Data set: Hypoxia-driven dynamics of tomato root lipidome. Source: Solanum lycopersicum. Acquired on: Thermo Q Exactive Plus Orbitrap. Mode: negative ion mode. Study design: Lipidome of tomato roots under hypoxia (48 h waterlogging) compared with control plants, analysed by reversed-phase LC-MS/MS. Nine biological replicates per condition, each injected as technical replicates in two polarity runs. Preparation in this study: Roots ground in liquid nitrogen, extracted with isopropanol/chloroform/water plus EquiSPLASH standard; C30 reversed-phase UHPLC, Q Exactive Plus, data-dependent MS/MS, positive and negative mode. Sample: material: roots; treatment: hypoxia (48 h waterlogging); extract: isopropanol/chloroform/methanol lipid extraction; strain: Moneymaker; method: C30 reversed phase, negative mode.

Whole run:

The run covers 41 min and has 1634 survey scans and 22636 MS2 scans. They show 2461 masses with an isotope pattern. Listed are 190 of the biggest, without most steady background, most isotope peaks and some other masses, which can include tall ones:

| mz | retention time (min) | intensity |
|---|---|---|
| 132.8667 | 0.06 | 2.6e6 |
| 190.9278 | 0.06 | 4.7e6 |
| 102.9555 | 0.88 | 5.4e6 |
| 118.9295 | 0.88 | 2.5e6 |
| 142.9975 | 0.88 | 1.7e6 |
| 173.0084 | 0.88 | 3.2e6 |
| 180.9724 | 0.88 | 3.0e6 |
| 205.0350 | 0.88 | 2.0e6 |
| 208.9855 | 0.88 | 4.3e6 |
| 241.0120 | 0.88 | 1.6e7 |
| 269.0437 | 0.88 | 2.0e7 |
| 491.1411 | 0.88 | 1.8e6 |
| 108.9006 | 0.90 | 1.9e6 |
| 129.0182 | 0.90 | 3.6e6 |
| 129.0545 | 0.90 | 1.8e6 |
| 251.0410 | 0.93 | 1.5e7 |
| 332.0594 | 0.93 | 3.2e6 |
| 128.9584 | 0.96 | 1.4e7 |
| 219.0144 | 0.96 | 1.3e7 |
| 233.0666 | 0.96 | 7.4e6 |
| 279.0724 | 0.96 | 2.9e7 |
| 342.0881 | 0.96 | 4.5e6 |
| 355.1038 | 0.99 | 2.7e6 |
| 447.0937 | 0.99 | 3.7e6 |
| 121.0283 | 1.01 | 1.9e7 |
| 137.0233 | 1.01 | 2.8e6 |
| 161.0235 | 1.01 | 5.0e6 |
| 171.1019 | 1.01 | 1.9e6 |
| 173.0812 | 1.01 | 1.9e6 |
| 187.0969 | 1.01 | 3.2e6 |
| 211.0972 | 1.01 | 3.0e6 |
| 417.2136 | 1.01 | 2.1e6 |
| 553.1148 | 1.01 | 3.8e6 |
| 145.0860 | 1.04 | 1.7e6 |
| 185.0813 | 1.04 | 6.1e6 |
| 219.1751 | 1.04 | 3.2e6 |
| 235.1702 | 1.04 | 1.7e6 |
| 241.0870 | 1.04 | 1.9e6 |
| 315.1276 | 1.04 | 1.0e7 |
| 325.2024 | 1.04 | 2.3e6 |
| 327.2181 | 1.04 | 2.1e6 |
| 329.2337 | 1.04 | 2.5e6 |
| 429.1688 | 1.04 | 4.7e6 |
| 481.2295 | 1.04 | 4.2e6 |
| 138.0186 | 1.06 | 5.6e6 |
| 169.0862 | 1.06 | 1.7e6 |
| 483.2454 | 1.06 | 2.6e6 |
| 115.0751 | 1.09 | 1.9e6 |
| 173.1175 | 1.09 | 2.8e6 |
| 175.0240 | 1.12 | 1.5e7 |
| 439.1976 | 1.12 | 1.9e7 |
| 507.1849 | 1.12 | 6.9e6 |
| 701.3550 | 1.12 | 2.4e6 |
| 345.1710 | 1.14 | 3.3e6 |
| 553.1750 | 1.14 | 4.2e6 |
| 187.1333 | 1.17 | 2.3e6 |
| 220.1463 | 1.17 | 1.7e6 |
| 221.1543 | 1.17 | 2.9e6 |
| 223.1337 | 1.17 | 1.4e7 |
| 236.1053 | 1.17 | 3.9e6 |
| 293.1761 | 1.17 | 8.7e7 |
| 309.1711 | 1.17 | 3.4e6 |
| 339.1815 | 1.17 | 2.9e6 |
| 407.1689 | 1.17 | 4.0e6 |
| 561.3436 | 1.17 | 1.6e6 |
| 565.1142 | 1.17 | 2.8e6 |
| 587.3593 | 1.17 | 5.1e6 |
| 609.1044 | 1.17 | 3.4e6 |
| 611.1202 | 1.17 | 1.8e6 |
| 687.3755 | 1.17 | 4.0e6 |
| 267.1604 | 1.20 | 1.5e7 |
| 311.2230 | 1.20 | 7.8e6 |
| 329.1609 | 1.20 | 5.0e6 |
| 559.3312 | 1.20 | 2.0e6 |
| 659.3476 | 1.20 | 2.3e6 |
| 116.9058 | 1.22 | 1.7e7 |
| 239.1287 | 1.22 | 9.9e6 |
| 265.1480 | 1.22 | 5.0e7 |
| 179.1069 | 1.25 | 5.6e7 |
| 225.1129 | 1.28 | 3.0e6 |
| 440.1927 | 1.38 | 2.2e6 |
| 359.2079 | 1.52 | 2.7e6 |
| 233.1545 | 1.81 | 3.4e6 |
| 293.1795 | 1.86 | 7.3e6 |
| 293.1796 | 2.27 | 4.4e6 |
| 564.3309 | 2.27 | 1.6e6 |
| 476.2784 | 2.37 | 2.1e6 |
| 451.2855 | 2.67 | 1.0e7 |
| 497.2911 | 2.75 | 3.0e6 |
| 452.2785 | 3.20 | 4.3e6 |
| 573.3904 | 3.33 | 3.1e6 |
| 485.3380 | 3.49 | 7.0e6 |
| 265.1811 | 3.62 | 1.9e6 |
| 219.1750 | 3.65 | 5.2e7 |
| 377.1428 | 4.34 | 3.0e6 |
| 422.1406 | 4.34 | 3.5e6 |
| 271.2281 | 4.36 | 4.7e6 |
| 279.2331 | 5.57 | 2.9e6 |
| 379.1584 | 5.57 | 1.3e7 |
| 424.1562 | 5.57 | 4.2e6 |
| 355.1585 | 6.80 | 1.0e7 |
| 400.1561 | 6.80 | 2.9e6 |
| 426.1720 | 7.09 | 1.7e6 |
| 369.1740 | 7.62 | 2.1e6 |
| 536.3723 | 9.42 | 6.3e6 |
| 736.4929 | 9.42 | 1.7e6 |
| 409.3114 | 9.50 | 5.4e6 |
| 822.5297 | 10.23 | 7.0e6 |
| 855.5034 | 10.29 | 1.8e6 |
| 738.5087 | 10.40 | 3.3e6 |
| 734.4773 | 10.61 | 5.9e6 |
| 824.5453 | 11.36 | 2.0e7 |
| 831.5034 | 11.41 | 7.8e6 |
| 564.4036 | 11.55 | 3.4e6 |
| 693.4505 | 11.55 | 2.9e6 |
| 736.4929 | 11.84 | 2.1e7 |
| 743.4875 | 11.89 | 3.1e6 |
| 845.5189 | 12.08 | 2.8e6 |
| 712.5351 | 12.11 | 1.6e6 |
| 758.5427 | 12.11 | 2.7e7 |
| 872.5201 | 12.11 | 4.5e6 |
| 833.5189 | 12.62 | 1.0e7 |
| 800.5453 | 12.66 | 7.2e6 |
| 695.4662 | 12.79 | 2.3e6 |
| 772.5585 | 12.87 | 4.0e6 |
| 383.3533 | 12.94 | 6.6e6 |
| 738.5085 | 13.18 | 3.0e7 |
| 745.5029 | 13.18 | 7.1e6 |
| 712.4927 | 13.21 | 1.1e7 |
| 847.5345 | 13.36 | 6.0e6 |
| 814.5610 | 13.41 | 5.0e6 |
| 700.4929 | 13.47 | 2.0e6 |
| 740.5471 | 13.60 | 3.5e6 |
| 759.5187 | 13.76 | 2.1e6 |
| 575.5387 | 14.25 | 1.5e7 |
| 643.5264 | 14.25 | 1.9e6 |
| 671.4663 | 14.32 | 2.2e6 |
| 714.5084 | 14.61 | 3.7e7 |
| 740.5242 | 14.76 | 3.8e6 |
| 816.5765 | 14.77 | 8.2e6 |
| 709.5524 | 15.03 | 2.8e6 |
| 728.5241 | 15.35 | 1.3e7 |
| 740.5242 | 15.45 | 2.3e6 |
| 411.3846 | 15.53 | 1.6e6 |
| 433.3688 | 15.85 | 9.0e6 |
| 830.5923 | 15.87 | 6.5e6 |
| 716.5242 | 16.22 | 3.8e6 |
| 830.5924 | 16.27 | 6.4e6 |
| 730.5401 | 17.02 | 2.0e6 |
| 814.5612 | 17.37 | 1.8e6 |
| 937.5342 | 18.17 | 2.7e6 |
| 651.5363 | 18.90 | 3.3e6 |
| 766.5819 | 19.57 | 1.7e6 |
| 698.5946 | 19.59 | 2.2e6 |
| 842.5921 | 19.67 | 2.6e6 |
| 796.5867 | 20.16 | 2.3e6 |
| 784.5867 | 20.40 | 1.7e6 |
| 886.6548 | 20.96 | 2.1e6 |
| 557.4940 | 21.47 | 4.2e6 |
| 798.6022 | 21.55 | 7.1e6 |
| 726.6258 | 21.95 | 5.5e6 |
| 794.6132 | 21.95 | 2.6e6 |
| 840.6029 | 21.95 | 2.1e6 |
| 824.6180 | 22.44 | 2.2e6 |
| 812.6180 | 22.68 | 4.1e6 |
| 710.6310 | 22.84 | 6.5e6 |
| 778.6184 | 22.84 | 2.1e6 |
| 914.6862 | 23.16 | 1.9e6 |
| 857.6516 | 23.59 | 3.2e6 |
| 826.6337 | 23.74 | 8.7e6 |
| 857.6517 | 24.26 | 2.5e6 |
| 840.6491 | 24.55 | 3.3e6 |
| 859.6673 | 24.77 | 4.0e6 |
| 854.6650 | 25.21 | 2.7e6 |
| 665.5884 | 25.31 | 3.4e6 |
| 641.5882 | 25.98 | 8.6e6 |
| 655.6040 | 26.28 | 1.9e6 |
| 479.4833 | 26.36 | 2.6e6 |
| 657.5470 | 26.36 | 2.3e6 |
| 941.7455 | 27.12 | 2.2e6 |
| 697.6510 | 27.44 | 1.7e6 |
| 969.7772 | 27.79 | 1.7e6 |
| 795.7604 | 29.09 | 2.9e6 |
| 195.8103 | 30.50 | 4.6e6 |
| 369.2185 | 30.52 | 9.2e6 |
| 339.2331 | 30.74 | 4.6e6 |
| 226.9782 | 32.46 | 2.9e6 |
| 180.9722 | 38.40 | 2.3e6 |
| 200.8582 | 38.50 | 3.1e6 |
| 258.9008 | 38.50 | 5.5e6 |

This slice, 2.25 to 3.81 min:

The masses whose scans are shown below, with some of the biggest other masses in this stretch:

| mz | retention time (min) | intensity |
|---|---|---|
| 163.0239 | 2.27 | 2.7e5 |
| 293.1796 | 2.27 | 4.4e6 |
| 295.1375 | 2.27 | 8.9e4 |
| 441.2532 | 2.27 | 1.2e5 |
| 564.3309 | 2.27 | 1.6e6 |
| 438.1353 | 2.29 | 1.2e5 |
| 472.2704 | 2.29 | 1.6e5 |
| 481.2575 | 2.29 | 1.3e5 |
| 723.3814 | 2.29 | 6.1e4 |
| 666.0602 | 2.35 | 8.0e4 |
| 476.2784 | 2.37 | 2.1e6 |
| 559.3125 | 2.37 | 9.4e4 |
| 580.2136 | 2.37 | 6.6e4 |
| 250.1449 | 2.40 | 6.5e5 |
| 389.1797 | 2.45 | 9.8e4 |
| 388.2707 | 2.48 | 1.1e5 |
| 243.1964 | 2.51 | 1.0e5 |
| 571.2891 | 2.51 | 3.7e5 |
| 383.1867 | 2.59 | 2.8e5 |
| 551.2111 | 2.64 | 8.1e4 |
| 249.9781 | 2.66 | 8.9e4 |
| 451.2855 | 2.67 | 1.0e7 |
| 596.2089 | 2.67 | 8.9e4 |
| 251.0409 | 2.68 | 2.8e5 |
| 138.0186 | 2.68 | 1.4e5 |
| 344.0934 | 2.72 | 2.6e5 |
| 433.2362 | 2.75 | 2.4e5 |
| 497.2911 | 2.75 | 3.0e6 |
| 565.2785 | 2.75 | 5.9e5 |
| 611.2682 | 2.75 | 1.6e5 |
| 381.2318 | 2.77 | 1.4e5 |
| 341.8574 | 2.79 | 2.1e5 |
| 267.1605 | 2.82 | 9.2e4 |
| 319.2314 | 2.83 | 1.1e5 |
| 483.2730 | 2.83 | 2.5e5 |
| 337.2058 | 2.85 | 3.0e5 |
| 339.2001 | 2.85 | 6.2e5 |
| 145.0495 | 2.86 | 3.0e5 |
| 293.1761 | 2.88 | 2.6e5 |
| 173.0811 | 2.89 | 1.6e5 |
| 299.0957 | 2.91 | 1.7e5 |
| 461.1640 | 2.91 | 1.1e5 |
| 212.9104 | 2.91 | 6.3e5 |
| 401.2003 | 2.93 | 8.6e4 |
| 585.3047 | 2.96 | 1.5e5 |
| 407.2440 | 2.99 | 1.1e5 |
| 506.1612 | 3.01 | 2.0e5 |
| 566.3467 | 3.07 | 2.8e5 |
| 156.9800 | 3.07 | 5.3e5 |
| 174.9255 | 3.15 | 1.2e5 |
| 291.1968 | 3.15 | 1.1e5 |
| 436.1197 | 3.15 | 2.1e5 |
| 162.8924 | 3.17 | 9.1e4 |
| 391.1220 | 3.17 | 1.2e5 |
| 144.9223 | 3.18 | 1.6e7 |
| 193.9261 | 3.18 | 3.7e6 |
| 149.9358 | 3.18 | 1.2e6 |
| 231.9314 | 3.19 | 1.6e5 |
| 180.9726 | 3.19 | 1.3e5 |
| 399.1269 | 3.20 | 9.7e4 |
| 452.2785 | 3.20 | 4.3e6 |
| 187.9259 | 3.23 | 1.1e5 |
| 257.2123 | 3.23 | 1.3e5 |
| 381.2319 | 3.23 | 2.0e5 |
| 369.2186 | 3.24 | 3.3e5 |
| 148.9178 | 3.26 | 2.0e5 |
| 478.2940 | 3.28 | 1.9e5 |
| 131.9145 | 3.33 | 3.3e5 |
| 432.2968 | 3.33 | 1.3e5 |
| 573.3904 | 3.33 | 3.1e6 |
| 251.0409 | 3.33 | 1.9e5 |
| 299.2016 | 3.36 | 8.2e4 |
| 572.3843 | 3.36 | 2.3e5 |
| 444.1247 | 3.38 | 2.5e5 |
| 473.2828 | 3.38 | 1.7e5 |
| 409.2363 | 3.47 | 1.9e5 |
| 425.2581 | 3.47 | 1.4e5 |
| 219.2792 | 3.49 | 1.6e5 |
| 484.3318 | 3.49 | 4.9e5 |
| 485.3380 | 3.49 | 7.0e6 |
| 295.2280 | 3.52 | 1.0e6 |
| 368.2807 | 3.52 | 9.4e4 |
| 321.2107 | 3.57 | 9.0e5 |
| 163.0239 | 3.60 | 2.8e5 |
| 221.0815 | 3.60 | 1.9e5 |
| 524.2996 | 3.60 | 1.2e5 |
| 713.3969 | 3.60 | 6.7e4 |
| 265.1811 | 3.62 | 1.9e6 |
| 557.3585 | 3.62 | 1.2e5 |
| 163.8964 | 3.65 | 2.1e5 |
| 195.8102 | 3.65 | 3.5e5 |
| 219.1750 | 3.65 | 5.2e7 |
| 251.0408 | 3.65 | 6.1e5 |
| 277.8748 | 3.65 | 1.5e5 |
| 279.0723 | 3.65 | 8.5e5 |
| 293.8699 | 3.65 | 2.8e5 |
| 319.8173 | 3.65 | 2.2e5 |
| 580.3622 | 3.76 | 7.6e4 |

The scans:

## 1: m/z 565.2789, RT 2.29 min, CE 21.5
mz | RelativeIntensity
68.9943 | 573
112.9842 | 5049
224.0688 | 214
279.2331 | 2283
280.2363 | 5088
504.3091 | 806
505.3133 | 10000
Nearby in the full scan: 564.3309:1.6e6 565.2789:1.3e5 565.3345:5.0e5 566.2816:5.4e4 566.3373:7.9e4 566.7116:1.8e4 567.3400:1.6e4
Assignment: Tentative composition C31H42NaO8-. This ion alone may not settle the call. The spectrum may be mixed.

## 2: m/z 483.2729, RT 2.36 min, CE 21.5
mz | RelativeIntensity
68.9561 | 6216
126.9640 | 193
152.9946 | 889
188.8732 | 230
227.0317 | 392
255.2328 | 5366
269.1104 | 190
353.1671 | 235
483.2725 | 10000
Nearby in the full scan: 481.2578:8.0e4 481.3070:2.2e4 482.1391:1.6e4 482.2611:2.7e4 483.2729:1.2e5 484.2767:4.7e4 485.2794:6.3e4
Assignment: [M-H]- of LPG 16:0, C22H45O9P (rule-based lipid annotation).
Peak formulas, by exact mass: 227.0317 = C6H12O7P-; 255.2328 = C16H31O2-; 483.2725 = C22H44O9P- (precursor)

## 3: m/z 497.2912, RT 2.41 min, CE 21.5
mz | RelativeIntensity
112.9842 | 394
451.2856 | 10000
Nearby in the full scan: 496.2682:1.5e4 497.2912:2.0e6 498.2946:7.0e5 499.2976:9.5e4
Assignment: The ion is C30H41O6-.
Peak formulas, by exact mass: 451.2856 = C29H39O4- loss of CH2O2

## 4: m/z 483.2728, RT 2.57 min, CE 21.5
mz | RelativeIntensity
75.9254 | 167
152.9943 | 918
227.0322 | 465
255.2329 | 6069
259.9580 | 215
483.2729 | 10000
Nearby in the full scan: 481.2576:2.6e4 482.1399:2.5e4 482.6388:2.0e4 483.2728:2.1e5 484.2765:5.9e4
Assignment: LPG 16:0, C22H45O9P, [M-H]-; lysophosphatidylglycerol by its class-specific fragments.
Peak formulas, by exact mass: 227.0322 = C6H12O7P-; 255.2329 = C16H31O2-; 483.2729 = C22H44O9P- (precursor)

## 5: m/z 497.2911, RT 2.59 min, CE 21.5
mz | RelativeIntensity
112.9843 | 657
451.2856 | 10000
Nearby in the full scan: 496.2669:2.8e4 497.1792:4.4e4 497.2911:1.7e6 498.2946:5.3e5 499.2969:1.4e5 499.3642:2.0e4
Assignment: Tentative composition C30H41O6-.
Peak formulas, by exact mass: 451.2856 = C29H39O4- loss of CH2O2

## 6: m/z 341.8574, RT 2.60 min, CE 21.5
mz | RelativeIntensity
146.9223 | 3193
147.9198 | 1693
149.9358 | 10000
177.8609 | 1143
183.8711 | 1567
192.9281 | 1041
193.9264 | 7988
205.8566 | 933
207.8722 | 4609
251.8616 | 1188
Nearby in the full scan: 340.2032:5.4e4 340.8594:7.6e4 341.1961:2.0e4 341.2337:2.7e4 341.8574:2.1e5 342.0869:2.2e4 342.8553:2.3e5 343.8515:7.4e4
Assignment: Reads as inorganic or metal-containing ion.

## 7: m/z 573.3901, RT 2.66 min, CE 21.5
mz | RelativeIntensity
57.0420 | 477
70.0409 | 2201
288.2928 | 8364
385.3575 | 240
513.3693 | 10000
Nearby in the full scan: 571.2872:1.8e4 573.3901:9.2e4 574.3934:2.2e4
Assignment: Mass differences fit C2H4O2 to 513.3693.

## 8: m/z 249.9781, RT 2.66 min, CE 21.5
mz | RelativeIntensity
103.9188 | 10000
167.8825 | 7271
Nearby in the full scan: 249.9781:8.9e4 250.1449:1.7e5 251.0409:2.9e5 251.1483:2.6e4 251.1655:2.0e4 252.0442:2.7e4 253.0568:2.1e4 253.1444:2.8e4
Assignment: Reads as inorganic or metal-containing ion. A better scan would help confirm this. The spectrum may be mixed.

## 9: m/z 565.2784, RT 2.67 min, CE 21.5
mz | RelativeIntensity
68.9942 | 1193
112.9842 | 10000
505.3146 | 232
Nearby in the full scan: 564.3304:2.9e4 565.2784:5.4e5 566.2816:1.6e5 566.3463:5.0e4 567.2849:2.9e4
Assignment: This mass peaks at the same time as that of scan 3, and together they fit one molecule, C29H40O4, as [M+HCOO]- there and [M+HCOO+HCOONa]- here. The ion is then C31H42NaO8-.

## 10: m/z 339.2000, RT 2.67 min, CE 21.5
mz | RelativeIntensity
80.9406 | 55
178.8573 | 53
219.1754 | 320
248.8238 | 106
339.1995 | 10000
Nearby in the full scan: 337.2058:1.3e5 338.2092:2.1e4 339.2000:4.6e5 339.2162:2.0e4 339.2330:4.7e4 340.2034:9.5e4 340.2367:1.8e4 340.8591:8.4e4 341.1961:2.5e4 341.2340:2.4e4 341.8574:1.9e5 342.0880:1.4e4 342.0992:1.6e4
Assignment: Tentative composition C19H31O3S-.
Peak formulas, by exact mass: 219.1754 = C15H23O- loss of C4H8O2S; 339.1995 = C19H31O3S- (precursor)

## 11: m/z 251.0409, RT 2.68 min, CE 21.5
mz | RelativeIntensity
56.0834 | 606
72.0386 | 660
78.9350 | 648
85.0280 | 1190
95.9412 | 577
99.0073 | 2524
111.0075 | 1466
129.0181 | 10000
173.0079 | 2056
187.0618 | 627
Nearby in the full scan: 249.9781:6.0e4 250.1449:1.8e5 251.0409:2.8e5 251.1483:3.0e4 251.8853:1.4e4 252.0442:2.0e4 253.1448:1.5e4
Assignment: The ion is C8H11O9-.

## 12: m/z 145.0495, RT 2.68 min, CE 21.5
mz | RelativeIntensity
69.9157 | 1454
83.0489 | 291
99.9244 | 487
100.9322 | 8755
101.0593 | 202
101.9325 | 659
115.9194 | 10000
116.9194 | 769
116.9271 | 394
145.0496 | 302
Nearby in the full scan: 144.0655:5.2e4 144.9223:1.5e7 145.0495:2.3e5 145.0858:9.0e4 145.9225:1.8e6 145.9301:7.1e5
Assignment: Reads as inorganic or metal-containing ion. The spectrum may be mixed.

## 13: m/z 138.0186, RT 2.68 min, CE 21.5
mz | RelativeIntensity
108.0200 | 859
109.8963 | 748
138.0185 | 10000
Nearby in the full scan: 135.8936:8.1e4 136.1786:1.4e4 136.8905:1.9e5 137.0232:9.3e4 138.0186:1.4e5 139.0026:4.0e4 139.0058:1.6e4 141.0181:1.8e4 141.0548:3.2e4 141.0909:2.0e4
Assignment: Reads as inorganic or metal-containing ion. A better scan would help confirm this.

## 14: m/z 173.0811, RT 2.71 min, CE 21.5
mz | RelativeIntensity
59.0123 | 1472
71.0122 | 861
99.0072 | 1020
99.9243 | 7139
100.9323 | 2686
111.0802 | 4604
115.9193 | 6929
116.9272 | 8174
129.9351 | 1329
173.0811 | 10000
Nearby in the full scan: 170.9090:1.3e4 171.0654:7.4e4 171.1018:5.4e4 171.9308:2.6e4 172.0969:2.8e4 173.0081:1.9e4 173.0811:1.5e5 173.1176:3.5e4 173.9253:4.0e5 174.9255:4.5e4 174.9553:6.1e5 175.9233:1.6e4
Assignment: Reads as inorganic or metal-containing ion.

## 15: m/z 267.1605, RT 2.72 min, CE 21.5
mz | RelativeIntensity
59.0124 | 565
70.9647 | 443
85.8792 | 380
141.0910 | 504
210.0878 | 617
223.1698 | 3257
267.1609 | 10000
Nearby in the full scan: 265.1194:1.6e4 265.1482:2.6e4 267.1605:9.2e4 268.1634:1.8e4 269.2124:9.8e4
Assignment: The ion is C15H23O4-. A better scan would help confirm this.
Peak formulas, by exact mass: 223.1698 = C14H23O2- loss of CO2; 267.1609 = C15H23O4- (precursor)

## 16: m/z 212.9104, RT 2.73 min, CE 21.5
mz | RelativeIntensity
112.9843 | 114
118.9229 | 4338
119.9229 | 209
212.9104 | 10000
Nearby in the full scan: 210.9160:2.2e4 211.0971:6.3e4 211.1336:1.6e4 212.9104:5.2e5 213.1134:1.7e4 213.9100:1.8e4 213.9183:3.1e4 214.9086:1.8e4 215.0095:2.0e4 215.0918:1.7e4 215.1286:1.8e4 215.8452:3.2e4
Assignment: Reads as inorganic or metal-containing ion.

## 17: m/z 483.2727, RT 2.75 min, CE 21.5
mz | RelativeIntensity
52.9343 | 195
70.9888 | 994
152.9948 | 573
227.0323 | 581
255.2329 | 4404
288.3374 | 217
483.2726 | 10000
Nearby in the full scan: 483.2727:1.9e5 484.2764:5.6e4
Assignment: lysophosphatidylglycerol; LPG 16:0; C22H45O9P; [M-H]-.
Peak formulas, by exact mass: 227.0323 = C6H12O7P-; 255.2329 = C16H31O2-; 483.2726 = C22H44O9P- (precursor)

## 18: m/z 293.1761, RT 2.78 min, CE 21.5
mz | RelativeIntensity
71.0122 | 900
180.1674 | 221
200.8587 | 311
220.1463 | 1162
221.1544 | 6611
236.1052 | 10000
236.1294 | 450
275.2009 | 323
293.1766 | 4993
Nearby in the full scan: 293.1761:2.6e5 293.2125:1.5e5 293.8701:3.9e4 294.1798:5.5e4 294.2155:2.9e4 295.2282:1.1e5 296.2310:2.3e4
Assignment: Likely formula C17H26O4 ([M-H]-, ion C17H25O4-).
Ranked candidates for C17H26O4 [M-H]-: CC(C)(C)C1=CC(O)(CCC(=O)O)C=C(C(C)(C)C)C1=O: 37%; CCOC(=O)C1=CC(O)(C(C)(C)C)C(=O)C(C(C)(C)C)=C1: 4%; (3,5-ditert-butyl-4-hydroxyphenyl) 3-hydroxypropanoate, CC(C)(C)c1cc(OC(=O)CCO)cc(C(C)(C)C)c1O: 4%; none of these: 55%
Peak formulas, by exact mass: 220.1463 = C14H20O2-•; 221.1544 = C14H21O2- loss of C3H4O2; 236.1052 = C13H16O4-•; 293.1766 = C17H25O4- (precursor)

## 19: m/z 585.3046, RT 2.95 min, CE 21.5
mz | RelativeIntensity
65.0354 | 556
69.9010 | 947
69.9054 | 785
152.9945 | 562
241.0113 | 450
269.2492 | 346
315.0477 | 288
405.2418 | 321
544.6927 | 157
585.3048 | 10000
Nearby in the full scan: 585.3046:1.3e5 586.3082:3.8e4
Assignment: lysophosphatidylinositol; LPI 17:0; C26H51O12P; [M-H]-.
Peak formulas, by exact mass: 241.0113 = C6H10O8P-; 269.2492 = C17H33O2-; 315.0477 = C9H16O10P-; 405.2418 = C20H38O6P- loss of C6H12O6; 585.3048 = C26H50O12P- (precursor)

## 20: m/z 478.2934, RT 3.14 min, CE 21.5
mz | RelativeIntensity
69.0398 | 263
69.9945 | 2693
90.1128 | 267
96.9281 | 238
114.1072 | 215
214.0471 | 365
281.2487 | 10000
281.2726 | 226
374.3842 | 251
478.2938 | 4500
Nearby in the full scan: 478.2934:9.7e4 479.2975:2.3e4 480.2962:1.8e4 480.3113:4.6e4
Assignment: Fragments are those of a lysophosphatidylethanolamine. Mass fits LPE 18:1, C23H46NO7P, as [M-H]-.
Peak formulas, by exact mass: 281.2487 = C18H33O2- loss of C5H12NO5P; 478.2938 = C23H45NO7P- (precursor)

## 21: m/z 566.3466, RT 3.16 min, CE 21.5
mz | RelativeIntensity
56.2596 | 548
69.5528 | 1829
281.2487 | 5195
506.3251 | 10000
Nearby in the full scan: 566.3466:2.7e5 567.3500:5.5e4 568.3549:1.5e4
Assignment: Probably LPC 18:1, C26H52NO7P, as [M+HCOO]-.
Peak formulas, by exact mass: 281.2487 = C18H33O2-; 506.3251 = C25H49NO7P- loss of C2H4O2

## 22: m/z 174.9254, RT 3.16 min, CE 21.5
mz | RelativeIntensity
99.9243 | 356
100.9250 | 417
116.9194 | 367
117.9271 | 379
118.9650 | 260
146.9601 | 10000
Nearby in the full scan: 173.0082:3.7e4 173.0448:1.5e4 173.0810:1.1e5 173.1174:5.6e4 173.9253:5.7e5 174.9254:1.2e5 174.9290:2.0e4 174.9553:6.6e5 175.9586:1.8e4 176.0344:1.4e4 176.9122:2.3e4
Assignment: Reads as inorganic or metal-containing ion. The spectrum may be mixed.

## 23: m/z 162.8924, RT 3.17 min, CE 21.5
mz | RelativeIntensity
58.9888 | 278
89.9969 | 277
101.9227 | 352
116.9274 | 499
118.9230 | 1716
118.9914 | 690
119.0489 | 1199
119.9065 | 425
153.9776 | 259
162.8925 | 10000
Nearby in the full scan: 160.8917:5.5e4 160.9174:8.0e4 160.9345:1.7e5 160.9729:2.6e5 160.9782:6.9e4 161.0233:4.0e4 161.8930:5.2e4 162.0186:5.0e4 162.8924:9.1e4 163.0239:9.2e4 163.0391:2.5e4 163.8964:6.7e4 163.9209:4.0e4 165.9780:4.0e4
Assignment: Reads as inorganic or metal-containing ion. A better scan would help confirm this. The spectrum may be mixed.

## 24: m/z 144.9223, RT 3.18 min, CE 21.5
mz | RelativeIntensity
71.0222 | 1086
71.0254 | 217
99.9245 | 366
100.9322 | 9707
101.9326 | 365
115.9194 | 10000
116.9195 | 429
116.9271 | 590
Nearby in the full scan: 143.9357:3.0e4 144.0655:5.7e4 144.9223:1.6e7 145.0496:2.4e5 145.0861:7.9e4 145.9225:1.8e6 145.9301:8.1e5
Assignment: Reads as inorganic or metal-containing ion.

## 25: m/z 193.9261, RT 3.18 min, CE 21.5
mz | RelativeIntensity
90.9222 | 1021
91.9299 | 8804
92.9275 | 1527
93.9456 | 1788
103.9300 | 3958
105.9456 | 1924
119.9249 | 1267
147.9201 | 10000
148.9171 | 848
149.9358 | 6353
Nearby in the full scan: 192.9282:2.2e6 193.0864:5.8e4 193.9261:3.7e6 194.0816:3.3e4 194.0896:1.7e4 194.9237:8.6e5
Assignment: Reads as inorganic or metal-containing ion.

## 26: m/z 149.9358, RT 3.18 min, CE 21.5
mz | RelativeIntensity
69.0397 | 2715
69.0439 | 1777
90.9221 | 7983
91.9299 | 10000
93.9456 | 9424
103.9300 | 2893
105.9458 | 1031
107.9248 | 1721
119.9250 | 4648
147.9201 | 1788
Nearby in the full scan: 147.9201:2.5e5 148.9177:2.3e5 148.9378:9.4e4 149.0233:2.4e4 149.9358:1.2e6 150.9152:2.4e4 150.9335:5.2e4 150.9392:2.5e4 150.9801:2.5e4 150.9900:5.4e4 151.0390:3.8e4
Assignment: Reads as inorganic or metal-containing ion.

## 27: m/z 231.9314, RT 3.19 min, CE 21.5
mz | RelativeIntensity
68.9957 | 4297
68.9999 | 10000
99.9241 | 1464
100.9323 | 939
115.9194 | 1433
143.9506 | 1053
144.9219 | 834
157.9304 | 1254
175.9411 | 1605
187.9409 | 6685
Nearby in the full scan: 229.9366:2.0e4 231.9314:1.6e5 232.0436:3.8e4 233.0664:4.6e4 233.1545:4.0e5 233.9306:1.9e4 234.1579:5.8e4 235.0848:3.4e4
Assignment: Reads as inorganic or metal-containing ion.

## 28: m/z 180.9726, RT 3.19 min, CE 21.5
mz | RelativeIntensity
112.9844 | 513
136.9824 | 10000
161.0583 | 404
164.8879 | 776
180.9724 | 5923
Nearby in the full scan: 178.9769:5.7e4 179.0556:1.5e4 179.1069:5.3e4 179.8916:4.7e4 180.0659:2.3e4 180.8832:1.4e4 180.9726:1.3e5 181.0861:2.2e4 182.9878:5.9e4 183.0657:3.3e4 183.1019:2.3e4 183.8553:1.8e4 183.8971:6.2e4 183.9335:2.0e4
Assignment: Reads as inorganic or metal-containing ion.

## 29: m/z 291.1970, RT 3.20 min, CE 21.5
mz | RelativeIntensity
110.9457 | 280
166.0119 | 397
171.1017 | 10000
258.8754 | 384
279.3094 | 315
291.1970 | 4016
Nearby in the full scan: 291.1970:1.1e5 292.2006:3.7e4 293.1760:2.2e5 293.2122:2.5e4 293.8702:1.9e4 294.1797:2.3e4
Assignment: Tentative composition C18H27O3-. This ion alone may not settle the call.
Peak formulas, by exact mass: 171.1017 = C9H15O3- loss of C9H12; 291.1970 = C18H27O3- (precursor)

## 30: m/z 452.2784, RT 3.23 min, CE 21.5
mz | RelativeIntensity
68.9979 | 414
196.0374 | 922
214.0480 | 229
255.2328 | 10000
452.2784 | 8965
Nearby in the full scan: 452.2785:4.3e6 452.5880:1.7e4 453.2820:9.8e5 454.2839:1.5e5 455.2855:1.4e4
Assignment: Probably LPE 16:0, C21H44NO7P, as [M-H]-.
Peak formulas, by exact mass: 68.9979 = C3HO2-; 196.0374 = C5H11NO5P-; 255.2328 = C16H31O2- loss of C5H12NO5P; 452.2784 = C21H43NO7P- (precursor)

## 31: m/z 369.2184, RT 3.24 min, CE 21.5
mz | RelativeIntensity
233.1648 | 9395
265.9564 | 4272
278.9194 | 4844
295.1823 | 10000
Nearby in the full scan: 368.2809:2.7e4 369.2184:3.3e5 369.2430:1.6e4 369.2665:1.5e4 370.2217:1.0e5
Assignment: Tentative composition C22H29N2O3-. A better scan would help confirm this.

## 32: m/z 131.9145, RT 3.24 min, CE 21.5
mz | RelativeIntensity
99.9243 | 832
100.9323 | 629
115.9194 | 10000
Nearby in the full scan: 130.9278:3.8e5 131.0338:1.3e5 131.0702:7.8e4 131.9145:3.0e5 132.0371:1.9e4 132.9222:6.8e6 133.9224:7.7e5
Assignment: Reads as inorganic or metal-containing ion. A better scan would help confirm this.

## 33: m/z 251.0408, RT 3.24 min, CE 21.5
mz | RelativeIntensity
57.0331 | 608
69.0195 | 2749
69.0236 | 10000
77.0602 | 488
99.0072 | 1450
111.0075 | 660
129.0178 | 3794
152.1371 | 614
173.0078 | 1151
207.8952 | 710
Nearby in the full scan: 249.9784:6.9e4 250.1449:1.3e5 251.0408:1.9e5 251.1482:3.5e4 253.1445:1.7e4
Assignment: Tentative composition C8H11O9-. Some main peaks are unassigned, so the spectrum may be mixed.

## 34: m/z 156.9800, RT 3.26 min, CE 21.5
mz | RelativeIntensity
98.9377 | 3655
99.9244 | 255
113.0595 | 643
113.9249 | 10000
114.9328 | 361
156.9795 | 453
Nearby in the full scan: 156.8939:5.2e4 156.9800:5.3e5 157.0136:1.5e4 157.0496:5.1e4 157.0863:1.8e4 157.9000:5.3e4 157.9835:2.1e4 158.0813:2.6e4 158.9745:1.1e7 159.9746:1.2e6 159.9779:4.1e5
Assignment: Reads as inorganic or metal-containing ion.

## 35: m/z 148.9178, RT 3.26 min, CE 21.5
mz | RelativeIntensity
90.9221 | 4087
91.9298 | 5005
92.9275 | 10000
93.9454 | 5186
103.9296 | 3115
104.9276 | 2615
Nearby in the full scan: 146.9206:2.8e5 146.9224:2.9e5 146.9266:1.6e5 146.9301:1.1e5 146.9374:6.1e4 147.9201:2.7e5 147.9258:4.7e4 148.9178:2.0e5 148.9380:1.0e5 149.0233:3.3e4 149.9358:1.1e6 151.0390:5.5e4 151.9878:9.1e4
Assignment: Reads as inorganic or metal-containing ion.

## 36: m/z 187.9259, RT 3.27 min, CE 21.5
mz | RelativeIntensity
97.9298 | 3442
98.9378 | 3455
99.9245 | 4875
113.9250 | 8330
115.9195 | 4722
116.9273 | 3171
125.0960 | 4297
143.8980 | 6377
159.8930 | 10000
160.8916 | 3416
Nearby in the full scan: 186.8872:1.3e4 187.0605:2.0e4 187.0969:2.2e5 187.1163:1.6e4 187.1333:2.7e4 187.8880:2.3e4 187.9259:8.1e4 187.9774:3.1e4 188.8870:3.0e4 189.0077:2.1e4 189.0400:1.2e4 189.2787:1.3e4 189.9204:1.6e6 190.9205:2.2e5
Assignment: Reads as inorganic or metal-containing ion.

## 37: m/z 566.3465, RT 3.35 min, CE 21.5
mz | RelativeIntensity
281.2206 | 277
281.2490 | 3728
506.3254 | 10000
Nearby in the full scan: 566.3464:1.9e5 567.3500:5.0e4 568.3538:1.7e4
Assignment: lysophosphatidylcholine; LPC 18:1; C26H52NO7P; [M+HCOO]-. Double-bond position and branching are not determined.
Peak formulas, by exact mass: 281.2490 = C18H33O2-; 506.3254 = C25H49NO7P- loss of C2H4O2

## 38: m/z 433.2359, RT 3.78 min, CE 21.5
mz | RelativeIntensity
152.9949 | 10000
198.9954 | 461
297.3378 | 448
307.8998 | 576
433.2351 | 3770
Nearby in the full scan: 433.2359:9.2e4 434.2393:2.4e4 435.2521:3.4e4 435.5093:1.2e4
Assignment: Probably LPA 18:2, C21H39O7P, as [M-H]-.
Peak formulas, by exact mass: 152.9949 = C3H6O5P-; 433.2351 = C21H38O7P- (precursor)

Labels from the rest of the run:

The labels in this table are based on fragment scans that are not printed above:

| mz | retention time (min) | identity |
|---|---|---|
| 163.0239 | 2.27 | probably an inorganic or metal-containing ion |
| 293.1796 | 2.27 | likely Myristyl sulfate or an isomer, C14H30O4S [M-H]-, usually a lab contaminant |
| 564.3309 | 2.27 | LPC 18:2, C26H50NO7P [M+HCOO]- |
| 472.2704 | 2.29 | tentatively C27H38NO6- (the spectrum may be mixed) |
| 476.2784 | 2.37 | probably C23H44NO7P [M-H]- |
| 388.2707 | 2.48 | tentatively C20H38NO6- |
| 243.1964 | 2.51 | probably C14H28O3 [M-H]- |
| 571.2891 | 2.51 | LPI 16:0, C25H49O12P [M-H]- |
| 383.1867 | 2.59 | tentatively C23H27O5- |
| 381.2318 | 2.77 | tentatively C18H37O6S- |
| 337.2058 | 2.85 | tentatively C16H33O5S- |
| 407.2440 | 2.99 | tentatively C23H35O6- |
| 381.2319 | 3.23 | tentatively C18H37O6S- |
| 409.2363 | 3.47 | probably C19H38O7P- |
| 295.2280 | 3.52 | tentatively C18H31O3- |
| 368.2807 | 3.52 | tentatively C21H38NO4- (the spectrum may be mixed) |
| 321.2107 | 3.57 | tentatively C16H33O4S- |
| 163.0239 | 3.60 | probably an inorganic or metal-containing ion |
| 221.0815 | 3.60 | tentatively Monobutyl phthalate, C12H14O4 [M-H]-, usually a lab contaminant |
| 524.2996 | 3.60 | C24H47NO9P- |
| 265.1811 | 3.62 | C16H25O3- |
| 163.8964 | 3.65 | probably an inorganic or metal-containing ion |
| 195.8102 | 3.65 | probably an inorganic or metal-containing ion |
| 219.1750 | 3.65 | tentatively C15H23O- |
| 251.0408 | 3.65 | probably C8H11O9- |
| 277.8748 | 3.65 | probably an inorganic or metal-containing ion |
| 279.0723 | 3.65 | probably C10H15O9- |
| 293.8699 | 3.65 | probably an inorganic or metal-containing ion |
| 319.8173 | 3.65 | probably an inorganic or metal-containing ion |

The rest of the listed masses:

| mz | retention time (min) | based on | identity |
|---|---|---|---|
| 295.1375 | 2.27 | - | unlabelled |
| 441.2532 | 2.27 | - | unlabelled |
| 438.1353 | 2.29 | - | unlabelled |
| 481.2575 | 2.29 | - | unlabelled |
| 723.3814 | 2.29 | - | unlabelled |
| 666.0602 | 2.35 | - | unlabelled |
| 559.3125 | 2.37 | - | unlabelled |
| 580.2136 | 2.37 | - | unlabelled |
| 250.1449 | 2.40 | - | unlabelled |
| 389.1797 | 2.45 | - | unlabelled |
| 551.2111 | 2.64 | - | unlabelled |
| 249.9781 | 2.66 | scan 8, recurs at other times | probably an inorganic or metal-containing ion (perhaps background, or a peak's tail) |
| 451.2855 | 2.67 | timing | probably [M-H]- of the molecule that gives 497.2911 (C29H40O4) |
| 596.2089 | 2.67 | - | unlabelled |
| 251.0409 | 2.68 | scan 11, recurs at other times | probably C8H11O9- (perhaps background, or a peak's tail) |
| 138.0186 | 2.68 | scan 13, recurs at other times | probably an inorganic or metal-containing ion (perhaps background, or a peak's tail) |
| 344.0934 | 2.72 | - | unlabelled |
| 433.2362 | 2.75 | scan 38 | likely LPA 18:2, C21H39O7P [M-H]- |
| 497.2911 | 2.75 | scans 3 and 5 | C30H41O6-, which with 451.2855 and 565.2785 fits [M+HCOO]- of C29H40O4 |
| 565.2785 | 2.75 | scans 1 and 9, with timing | probably [M+HCOO+HCOONa]- of the molecule that gives 497.2911 (C29H40O4) |
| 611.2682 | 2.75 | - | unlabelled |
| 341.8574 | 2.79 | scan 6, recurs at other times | probably an inorganic or metal-containing ion (perhaps background, or a peak's tail) |
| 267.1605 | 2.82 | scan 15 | probably C15H23O4- |
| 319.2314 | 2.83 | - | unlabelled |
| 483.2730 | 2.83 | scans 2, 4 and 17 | LPG 16:0, C22H45O9P [M-H]- |
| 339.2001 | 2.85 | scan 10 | tentatively C19H31O3S- |
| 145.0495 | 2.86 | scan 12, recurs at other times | probably an inorganic or metal-containing ion (perhaps background, or a peak's tail) |
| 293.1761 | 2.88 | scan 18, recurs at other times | probably C17H26O4 [M-H]- (perhaps background, or a peak's tail) |
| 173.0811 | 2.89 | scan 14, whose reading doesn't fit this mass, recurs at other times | unlabelled (perhaps background, or a peak's tail) |
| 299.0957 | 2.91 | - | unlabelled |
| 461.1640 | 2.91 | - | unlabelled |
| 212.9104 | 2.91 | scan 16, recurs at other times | probably an inorganic or metal-containing ion (perhaps background, or a peak's tail) |
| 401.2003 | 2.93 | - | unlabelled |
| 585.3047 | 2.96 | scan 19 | LPI 17:0, C26H51O12P [M-H]- |
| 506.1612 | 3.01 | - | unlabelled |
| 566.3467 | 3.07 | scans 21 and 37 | likely LPC 18:1, C26H52NO7P [M+HCOO]- |
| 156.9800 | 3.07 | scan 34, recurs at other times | probably an inorganic or metal-containing ion (perhaps background, or a peak's tail) |
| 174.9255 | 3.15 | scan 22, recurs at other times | probably an inorganic or metal-containing ion (perhaps background, or a peak's tail) |
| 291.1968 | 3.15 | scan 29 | tentatively C18H27O3- |
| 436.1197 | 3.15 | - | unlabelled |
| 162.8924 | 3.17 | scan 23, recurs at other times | probably an inorganic or metal-containing ion (perhaps background, or a peak's tail) |
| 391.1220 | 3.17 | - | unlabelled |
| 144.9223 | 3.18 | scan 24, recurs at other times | probably an inorganic or metal-containing ion (perhaps background, or a peak's tail) |
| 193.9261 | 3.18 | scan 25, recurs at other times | probably an inorganic or metal-containing ion (perhaps background, or a peak's tail) |
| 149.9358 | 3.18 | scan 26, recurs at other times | probably an inorganic or metal-containing ion (perhaps background, or a peak's tail) |
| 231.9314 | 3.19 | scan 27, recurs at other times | probably an inorganic or metal-containing ion (perhaps background, or a peak's tail) |
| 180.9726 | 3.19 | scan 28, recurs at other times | probably an inorganic or metal-containing ion (perhaps background, or a peak's tail) |
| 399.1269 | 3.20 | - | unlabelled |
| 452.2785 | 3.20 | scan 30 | likely LPE 16:0, C21H44NO7P [M-H]- |
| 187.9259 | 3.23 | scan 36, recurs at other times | probably an inorganic or metal-containing ion (perhaps background, or a peak's tail) |
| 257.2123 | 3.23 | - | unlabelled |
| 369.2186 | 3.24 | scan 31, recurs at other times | tentatively C22H29N2O3- (perhaps background, or a peak's tail) |
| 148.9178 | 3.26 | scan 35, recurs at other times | probably an inorganic or metal-containing ion (perhaps background, or a peak's tail) |
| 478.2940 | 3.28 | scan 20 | LPE 18:1, C23H46NO7P [M-H]- |
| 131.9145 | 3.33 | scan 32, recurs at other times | probably an inorganic or metal-containing ion (perhaps background, or a peak's tail) |
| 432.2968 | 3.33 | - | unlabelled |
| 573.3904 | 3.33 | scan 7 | unlabelled |
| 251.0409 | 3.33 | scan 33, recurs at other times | tentatively C8H11O9- (the spectrum may be mixed) (perhaps background, or a peak's tail) |
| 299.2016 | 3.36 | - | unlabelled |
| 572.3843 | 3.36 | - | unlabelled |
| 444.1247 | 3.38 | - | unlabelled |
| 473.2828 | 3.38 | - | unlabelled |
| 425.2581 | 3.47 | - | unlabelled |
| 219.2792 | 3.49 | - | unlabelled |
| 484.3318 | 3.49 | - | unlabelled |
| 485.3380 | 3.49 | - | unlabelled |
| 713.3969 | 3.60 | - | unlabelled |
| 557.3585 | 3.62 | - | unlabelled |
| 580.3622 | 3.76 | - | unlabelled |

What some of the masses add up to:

- At 2.75 min, 3 masses probably come from one molecule, C29H40O4: 497.2911 [M+HCOO]-, 451.2855 [M-H]- and 565.2785 [M+HCOO+HCOONa]-.